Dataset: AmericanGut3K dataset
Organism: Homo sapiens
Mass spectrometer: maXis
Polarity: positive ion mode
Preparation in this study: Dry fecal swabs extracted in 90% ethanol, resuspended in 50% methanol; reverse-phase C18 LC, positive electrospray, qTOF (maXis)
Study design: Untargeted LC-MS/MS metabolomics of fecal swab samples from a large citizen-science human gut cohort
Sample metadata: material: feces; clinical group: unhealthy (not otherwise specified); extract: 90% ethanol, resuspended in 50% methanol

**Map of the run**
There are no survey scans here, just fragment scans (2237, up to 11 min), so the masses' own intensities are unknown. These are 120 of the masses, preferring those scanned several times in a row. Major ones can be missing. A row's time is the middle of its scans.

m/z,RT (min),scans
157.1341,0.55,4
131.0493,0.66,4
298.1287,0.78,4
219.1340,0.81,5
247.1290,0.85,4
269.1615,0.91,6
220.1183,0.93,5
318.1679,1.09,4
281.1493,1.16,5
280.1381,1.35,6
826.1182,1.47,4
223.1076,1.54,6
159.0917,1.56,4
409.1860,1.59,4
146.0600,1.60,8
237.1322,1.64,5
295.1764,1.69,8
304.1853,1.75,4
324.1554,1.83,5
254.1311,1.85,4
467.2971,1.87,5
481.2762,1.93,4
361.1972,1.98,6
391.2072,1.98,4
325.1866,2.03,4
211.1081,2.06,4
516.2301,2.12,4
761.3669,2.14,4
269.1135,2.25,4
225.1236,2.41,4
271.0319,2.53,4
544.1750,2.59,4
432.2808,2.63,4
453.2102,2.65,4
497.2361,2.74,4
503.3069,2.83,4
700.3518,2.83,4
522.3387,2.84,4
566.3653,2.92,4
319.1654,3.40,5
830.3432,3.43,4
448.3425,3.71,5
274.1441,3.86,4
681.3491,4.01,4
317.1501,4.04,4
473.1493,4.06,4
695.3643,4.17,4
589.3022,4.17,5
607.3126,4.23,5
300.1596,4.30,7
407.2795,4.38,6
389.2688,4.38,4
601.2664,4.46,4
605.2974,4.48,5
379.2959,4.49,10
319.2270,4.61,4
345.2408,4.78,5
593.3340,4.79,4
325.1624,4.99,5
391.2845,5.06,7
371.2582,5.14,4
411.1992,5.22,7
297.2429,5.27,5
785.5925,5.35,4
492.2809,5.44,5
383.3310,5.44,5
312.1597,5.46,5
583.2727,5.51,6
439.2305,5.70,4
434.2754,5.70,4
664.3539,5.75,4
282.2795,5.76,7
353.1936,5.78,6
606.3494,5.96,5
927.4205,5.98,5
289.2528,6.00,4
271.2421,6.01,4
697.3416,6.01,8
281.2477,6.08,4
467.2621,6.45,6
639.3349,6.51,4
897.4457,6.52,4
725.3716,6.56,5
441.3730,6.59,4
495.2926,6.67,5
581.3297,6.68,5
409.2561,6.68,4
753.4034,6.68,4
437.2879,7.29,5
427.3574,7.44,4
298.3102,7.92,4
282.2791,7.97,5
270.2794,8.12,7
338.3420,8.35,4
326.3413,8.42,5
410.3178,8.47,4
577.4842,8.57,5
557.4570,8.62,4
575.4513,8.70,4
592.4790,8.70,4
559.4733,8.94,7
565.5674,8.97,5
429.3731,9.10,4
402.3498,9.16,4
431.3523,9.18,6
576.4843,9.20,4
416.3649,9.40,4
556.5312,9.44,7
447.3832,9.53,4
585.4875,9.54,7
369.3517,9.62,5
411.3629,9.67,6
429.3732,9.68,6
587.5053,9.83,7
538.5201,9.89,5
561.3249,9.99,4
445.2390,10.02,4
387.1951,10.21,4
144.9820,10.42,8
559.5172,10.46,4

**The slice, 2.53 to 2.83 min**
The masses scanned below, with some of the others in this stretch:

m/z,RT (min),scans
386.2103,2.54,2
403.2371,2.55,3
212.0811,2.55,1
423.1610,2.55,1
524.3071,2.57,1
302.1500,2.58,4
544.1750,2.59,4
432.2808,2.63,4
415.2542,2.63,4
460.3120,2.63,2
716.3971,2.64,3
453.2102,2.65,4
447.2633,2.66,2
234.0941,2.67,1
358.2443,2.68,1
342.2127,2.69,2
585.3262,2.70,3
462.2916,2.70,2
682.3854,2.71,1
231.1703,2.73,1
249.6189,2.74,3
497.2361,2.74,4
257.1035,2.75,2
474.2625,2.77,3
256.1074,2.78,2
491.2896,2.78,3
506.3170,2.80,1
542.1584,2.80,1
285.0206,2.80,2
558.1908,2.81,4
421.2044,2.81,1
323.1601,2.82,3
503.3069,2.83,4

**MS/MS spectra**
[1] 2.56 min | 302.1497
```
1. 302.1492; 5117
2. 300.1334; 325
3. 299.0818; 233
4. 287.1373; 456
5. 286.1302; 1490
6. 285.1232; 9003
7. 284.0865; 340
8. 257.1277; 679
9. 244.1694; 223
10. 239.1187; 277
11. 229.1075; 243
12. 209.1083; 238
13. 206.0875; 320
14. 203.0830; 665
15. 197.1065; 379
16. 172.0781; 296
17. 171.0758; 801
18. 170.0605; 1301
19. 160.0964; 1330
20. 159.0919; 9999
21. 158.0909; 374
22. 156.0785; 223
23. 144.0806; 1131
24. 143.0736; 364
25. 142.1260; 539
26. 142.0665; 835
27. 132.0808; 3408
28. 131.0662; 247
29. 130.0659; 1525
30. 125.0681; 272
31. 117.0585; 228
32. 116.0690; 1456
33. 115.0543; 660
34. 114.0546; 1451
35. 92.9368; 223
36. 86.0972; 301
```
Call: C16H19N3O3, [M+H]+: trp-pro or an isomer (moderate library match). NC(Cc1c[nH]c2ccccc12)C(=O)N1CCCC1C(=O)O. Belongs to Carboxylic acids and derivatives.
Fragment ions: m/z 302.1492 C16H20N3O3+ (precursor); m/z 285.1232 C16H17N2O3+; m/z 257.1277 C15H17N2O2+; m/z 170.0605 C11H8NO+; m/z 159.0919 C10H11N2+; m/z 144.0806 C10H10N+; m/z 132.0808 C9H10N+

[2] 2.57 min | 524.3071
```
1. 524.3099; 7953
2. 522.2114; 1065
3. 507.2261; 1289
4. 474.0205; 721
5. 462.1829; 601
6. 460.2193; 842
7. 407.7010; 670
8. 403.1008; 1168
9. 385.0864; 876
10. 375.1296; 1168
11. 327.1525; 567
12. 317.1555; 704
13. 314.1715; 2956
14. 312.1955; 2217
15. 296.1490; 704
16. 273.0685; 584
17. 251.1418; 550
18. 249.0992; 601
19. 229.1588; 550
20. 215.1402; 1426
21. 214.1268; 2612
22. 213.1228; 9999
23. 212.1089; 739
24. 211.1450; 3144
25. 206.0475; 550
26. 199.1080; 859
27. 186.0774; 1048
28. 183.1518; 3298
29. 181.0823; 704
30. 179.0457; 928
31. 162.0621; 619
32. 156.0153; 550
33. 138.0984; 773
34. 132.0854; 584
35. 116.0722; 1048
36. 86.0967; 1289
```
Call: By mass alone: 86.0967 C5H12N+. No confident formula. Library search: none.

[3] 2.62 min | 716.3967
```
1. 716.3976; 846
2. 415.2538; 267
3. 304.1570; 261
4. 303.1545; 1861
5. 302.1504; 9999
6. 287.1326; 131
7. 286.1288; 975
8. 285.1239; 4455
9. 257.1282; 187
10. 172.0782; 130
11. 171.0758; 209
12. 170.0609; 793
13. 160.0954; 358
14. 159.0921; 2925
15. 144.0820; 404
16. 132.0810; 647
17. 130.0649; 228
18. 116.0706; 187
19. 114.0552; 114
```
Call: By mass alone: 159.0921 C10H11N2+, 132.0810 C9H10N+. Commonly read as 159.0921 (tryptophan immonium), though other structures fit. No confident formula. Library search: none.

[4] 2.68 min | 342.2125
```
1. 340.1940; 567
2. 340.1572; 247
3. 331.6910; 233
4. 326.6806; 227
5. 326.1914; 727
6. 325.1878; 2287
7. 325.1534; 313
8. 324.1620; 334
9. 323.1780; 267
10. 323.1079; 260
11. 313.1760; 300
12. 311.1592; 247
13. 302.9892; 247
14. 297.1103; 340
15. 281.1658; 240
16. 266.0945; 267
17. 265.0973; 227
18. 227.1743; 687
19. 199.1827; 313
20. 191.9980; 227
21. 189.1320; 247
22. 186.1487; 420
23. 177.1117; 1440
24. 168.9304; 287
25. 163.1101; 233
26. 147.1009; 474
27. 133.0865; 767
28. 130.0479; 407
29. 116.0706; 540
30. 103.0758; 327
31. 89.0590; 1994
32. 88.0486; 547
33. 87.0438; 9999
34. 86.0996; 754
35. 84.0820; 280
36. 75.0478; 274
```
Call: C14H32NO8+; most likely C14H28O8 as [M+NH4]+. No structure assigned. Estimated probability 0.94.
Fragment ions: m/z 186.1487 C10H20NO2+; m/z 177.1117 C8H17O4+; m/z 147.1009 C7H15O3+; m/z 133.0865 C6H13O3+; m/z 89.0590 C4H9O2+; m/z 87.0438 C4H7O2+
Chance of each structure for C14H28O8 [M+NH4]+: formylmethyl hexaethylene glycol, O=CCOCCOCCOCCOCCOCCOCCO 0.07; 1,4,7,10,13,16-hexaoxacycloicosane-18,19-diol, OC1COCCOCCOCCOCCOCCOCC1O 0.04; CC(=O)OCCOCCOCCOCCOCCOCCO (in silico) 0.03; something else 0.86

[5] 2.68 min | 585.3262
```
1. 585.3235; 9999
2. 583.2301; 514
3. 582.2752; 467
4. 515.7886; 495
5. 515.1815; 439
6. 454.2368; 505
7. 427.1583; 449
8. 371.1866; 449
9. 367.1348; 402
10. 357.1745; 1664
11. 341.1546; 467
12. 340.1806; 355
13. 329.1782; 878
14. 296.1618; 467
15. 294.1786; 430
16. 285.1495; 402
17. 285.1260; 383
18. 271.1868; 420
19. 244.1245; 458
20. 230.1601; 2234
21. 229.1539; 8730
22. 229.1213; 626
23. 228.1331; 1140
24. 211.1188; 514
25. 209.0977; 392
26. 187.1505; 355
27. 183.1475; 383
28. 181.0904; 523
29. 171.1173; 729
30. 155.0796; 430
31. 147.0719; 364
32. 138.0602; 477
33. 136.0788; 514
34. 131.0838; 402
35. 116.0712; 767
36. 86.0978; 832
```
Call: C26H45N6O9+; most likely C26H44N6O9 as [M+H]+. No structure assigned. Estimated probability 0.89. Class: Polypeptides. A better scan would help confirm this.
Fragment ions: m/z 585.3235 C26H45N6O9+ (precursor); m/z 427.1583 C16H23N6O8+; m/z 367.1348 C14H19N6O6+; m/z 341.1546 C12H25N2O9+; m/z 329.1782 C9H25N6O7+; m/z 285.1495 C18H21O3+; m/z 271.1868 C11H23N6O2+; m/z 244.1245 C5H18N5O6+; m/z 229.1539 C11H21N2O3+; m/z 228.1331 C8H16N6O2+•; m/z 211.1188 C9H15N4O2+; m/z 171.1173 C13H15+; m/z 116.0712 C5H10NO2+

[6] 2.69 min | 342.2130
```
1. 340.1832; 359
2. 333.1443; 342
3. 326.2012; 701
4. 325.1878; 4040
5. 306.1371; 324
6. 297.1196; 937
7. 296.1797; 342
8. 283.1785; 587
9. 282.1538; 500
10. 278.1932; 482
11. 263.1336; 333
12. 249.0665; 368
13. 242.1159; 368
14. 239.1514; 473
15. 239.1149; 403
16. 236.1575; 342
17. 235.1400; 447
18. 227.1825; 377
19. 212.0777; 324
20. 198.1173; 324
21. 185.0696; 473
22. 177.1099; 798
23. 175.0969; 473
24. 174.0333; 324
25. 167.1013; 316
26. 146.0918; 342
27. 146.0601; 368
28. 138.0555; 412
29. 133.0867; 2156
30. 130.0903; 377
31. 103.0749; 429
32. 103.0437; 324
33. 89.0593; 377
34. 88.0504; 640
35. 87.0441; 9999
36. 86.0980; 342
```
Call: C14H32NO8+; most likely C14H28O8 as [M+NH4]+. No structure assigned. A better scan would help confirm this. Estimated probability 0.93.
Fragment ions: m/z 282.1538 C11H24NO7+; m/z 175.0969 C8H15O4+; m/z 133.0867 C6H13O3+; m/z 103.0749 C5H11O2+; m/z 87.0441 C4H7O2+
Chance of each structure for C14H28O8 [M+NH4]+: formylmethyl hexaethylene glycol, O=CCOCCOCCOCCOCCOCCOCCO 0.07; 1,4,7,10,13,16-hexaoxacycloicosane-18,19-diol, OC1COCCOCCOCCOCCOCCOCC1O 0.03; CC(=O)OCCOCCOCCOCCOCCOCCO (in silico) 0.03; something else 0.87

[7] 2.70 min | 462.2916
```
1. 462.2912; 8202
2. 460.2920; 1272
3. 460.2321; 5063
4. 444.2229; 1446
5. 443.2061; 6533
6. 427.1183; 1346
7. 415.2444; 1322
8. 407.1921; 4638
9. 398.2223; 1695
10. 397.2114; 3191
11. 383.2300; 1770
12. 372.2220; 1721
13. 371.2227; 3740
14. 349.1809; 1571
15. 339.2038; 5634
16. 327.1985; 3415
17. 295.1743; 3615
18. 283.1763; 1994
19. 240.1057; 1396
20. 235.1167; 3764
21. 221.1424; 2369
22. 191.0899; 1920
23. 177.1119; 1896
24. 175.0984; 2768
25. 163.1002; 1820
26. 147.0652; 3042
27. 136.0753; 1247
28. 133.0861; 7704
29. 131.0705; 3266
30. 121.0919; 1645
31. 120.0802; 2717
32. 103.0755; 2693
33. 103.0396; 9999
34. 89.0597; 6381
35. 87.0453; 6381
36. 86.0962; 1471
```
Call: Tentative composition C19H44NO11+.

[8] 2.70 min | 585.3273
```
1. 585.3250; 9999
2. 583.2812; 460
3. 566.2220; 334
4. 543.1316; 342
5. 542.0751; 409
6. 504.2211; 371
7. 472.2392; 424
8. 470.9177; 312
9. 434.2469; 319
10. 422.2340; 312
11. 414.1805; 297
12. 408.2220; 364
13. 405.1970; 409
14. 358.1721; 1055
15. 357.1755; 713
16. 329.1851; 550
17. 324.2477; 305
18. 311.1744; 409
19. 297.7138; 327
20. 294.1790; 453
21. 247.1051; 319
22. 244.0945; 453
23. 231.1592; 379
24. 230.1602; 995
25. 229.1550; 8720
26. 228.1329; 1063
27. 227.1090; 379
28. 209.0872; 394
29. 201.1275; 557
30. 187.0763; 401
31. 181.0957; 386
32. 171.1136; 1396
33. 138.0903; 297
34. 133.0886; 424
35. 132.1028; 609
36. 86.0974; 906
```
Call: C26H45N6O9+; most likely C26H44N6O9 as [M+H]+. No structure assigned. Estimated probability 0.89. Class: Polypeptides. A better scan would help confirm this.
Fragment ions: m/z 585.3250 C26H45N6O9+ (precursor); m/z 472.2392 C20H34N5O8+; m/z 408.2220 C18H34NO9+; m/z 405.1970 C16H29N4O8+; m/z 358.1721 C14H24N5O6+; m/z 357.1755 C15H25N4O6+; m/z 329.1851 C19H25N2O3+; m/z 229.1550 C11H21N2O3+; m/z 228.1329 C8H16N6O2+•; m/z 209.0872 C5H13N4O5+; m/z 201.1275 C14H17O+; m/z 187.0763 C12H11O2+; m/z 171.1136 C8H15N2O2+; m/z 132.1028 C6H14NO2+; m/z 86.0974 C5H12N+

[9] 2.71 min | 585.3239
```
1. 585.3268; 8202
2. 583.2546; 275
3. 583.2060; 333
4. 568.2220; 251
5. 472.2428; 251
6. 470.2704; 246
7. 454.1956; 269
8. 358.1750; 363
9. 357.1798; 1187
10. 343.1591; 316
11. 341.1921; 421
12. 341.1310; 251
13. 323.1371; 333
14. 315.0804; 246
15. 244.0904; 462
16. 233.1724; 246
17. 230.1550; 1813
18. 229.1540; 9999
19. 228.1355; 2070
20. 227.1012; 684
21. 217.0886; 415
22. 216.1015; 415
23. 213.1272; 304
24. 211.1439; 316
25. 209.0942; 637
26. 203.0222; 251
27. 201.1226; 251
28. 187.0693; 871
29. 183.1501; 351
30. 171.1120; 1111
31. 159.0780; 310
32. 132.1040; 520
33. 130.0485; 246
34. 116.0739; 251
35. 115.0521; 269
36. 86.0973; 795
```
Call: C26H45N6O9+; most likely C26H44N6O9 as [M+H]+. No structure assigned. Estimated probability 0.92. Class: Polypeptides.
Fragment ions: m/z 585.3268 C26H45N6O9+ (precursor); m/z 357.1798 C17H27NO7+•; m/z 229.1540 C11H21N2O3+; m/z 216.1015 C13H14NO2+; m/z 171.1120 C8H15N2O2+; m/z 86.0973 C5H12N+

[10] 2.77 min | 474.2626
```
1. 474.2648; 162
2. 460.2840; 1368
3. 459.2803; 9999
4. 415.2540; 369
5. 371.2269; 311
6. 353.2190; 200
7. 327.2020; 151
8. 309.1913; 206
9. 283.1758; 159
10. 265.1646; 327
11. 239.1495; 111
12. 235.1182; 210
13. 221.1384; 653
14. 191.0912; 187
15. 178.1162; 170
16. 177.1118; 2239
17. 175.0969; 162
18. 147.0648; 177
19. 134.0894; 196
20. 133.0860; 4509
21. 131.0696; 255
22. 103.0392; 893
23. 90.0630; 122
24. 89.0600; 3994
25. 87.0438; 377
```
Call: By mass alone: 133.0860 C6H13O3+, 103.0392 C4H7O3+, 89.0600 C4H9O2+. Commonly read as 133.0860 (polyethylene glycol unit), 89.0600 (polyethylene glycol unit), though other structures fit. No confident formula. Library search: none.

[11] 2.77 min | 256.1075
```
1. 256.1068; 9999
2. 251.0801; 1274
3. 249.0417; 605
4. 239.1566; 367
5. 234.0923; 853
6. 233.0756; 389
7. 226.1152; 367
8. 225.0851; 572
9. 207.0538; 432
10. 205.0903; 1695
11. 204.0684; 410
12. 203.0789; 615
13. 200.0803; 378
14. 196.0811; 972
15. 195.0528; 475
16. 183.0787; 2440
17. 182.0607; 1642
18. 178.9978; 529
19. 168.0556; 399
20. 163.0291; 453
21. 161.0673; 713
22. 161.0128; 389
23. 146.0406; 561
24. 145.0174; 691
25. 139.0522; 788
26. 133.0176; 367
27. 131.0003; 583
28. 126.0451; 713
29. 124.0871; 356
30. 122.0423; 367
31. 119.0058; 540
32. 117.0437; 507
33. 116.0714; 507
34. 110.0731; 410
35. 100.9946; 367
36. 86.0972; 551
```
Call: By mass alone: 168.0556 C10H6N3+, 124.0871 C6H10N3+, 86.0972 C5H12N+. Commonly read as 86.0972 (leucine or isoleucine immonium), though other structures fit. No confident formula. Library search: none.

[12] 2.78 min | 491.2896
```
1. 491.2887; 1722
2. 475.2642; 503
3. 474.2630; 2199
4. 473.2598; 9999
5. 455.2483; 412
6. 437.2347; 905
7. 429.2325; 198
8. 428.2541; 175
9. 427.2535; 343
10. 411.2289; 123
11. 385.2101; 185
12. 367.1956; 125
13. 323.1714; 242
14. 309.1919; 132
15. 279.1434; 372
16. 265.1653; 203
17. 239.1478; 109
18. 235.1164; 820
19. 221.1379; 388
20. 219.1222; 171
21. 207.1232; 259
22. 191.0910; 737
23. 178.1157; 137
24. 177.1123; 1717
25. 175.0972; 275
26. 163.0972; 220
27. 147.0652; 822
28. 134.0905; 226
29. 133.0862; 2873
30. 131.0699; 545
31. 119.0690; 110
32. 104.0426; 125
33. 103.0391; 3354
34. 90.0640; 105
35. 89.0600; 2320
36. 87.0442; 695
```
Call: By mass alone: 133.0862 C6H13O3+, 103.0391 C4H7O3+, 89.0600 C4H9O2+, 87.0442 C4H7O2+. Commonly read as 133.0862 (polyethylene glycol unit), 89.0600 (polyethylene glycol unit), though other structures fit. No confident formula. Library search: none.

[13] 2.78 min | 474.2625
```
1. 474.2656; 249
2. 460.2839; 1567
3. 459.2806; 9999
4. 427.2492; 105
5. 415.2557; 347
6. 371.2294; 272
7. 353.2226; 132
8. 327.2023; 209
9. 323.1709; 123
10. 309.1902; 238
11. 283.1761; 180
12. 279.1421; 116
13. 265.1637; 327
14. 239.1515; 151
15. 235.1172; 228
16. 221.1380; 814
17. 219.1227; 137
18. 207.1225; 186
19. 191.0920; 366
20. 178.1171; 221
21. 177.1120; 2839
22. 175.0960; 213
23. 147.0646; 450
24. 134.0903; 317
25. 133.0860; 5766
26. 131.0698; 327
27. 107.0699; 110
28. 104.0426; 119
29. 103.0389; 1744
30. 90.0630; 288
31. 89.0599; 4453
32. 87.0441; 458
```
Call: By mass alone: 133.0860 C6H13O3+, 103.0389 C4H7O3+, 89.0599 C4H9O2+. Commonly read as 133.0860 (polyethylene glycol unit), 89.0599 (polyethylene glycol unit), though other structures fit. No confident formula. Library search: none.

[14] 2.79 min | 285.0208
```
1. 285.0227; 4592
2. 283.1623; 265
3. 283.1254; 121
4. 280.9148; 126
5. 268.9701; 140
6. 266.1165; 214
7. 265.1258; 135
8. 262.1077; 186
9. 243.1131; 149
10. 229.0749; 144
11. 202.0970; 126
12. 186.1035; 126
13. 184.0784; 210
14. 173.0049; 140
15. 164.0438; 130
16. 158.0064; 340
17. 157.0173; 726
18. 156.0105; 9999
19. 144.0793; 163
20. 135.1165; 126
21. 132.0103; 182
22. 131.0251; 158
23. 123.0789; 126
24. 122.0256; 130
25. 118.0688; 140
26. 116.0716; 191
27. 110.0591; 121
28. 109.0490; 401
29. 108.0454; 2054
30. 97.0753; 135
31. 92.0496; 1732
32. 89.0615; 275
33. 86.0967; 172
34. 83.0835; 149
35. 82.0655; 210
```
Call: [M+H]+ of C10H9ClN4O2S, probably Sulfachloropyridazine, Nc1ccc(S(=O)(=O)Nc2ccc(Cl)nn2)cc1. Estimated probability 0.89. Class: Benzene and substituted derivatives.
Fragment ions: m/z 285.0227 C10H10ClN4O2S+ (precursor); m/z 92.0496 C6H6N+ from *c1ccc(N)cc1
Chance of each structure for C10H9ClN4O2S [M+H]+: Sulfachloropyridazine, Nc1ccc(S(=O)(=O)Nc2ccc(Cl)nn2)cc1 0.89; Sulfaclozine, Nc1ccc(S(=O)(=O)Nc2cncc(Cl)n2)cc1 0.04; something else 0.07

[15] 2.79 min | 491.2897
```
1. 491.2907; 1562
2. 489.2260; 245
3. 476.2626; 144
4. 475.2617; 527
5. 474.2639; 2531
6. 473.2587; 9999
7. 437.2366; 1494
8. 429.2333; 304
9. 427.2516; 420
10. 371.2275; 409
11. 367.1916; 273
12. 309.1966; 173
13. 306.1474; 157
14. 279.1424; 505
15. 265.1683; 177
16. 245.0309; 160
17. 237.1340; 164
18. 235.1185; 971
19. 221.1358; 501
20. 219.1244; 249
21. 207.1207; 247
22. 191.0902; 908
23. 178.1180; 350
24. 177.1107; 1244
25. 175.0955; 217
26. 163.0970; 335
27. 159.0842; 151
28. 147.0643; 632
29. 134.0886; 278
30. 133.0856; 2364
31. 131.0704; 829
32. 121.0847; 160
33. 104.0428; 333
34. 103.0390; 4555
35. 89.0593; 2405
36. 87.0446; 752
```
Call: By mass alone: 131.0704 C6H11O3+, 103.0390 C4H7O3+, 89.0593 C4H9O2+, 87.0446 C4H7O2+. Commonly read as 89.0593 (polyethylene glycol unit), though other structures fit. No confident formula. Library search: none.

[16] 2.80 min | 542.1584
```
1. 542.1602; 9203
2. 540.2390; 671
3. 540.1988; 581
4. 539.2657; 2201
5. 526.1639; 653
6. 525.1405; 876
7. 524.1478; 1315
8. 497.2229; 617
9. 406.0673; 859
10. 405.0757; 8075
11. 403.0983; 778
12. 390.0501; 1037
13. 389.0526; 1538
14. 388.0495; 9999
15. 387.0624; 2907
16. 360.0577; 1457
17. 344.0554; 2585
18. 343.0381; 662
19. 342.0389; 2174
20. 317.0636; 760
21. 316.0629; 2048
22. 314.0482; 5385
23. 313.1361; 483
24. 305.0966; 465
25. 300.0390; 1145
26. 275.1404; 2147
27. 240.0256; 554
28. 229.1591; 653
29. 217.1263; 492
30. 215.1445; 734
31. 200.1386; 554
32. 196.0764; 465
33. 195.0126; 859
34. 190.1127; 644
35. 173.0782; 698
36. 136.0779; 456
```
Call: Formula only (level 4): C24H21F2N7O6, [M+H]+.
Fragment ions: m/z 542.1602 C24H22F2N7O6+ (precursor); m/z 524.1478 C24H20F2N7O5+; m/z 388.0495 C16H8F2N5O5+; m/z 387.0624 C21H11N2O6+

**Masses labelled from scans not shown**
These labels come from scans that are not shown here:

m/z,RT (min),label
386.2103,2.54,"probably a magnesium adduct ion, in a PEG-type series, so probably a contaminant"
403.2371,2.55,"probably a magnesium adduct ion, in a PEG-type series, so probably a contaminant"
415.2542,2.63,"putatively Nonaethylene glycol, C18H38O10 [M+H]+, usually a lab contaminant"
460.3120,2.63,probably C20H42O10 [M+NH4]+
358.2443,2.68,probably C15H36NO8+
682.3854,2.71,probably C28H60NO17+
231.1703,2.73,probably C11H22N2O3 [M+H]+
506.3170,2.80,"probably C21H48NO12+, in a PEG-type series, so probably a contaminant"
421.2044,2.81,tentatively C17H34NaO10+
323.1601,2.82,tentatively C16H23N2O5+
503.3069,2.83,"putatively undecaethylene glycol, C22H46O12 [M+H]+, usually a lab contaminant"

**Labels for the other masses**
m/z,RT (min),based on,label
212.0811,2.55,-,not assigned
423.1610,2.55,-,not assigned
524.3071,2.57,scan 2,not assigned
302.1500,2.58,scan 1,"tentatively trp-pro or an isomer, C16H19N3O3 [M+H]+"
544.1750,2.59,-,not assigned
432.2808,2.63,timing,"probably [M+NH4]+ of the molecule that gives 415.2542 (putatively Nonaethylene glycol), usually a lab contaminant"
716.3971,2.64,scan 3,not assigned
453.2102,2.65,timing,"probably [M+K]+ of the molecule that gives 415.2542 (putatively Nonaethylene glycol), usually a lab contaminant"
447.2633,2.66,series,"probably a PEG-type polymer or detergent, one of a series with steps of C2H4O"
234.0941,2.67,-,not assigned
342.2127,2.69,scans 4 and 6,probably C14H28O8 [M+NH4]+
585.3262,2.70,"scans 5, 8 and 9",probably C26H44N6O9 [M+H]+
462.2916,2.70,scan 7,"tentatively C19H44NO11+, in a PEG-type series, so probably a contaminant"
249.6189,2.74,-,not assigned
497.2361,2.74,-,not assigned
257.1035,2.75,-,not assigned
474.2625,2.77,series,"probably a PEG-type polymer or detergent, one of a series with steps of C2H4O"
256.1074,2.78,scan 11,not assigned
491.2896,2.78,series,"probably a PEG-type polymer or detergent, one of a series with steps of C2H4O"
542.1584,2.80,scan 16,probably C24H21F2N7O6 [M+H]+
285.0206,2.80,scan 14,"likely Sulfachloropyridazine, C10H9ClN4O2S [M+H]+, often an added standard"
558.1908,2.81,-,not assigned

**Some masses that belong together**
- At 2.63 min, 3 masses probably come from one molecule, putatively Nonaethylene glycol (C18H38O10), usually a lab contaminant: 415.2542 [M+H]+, 432.2808 [M+NH4]+ and 453.2102 [M+K]+.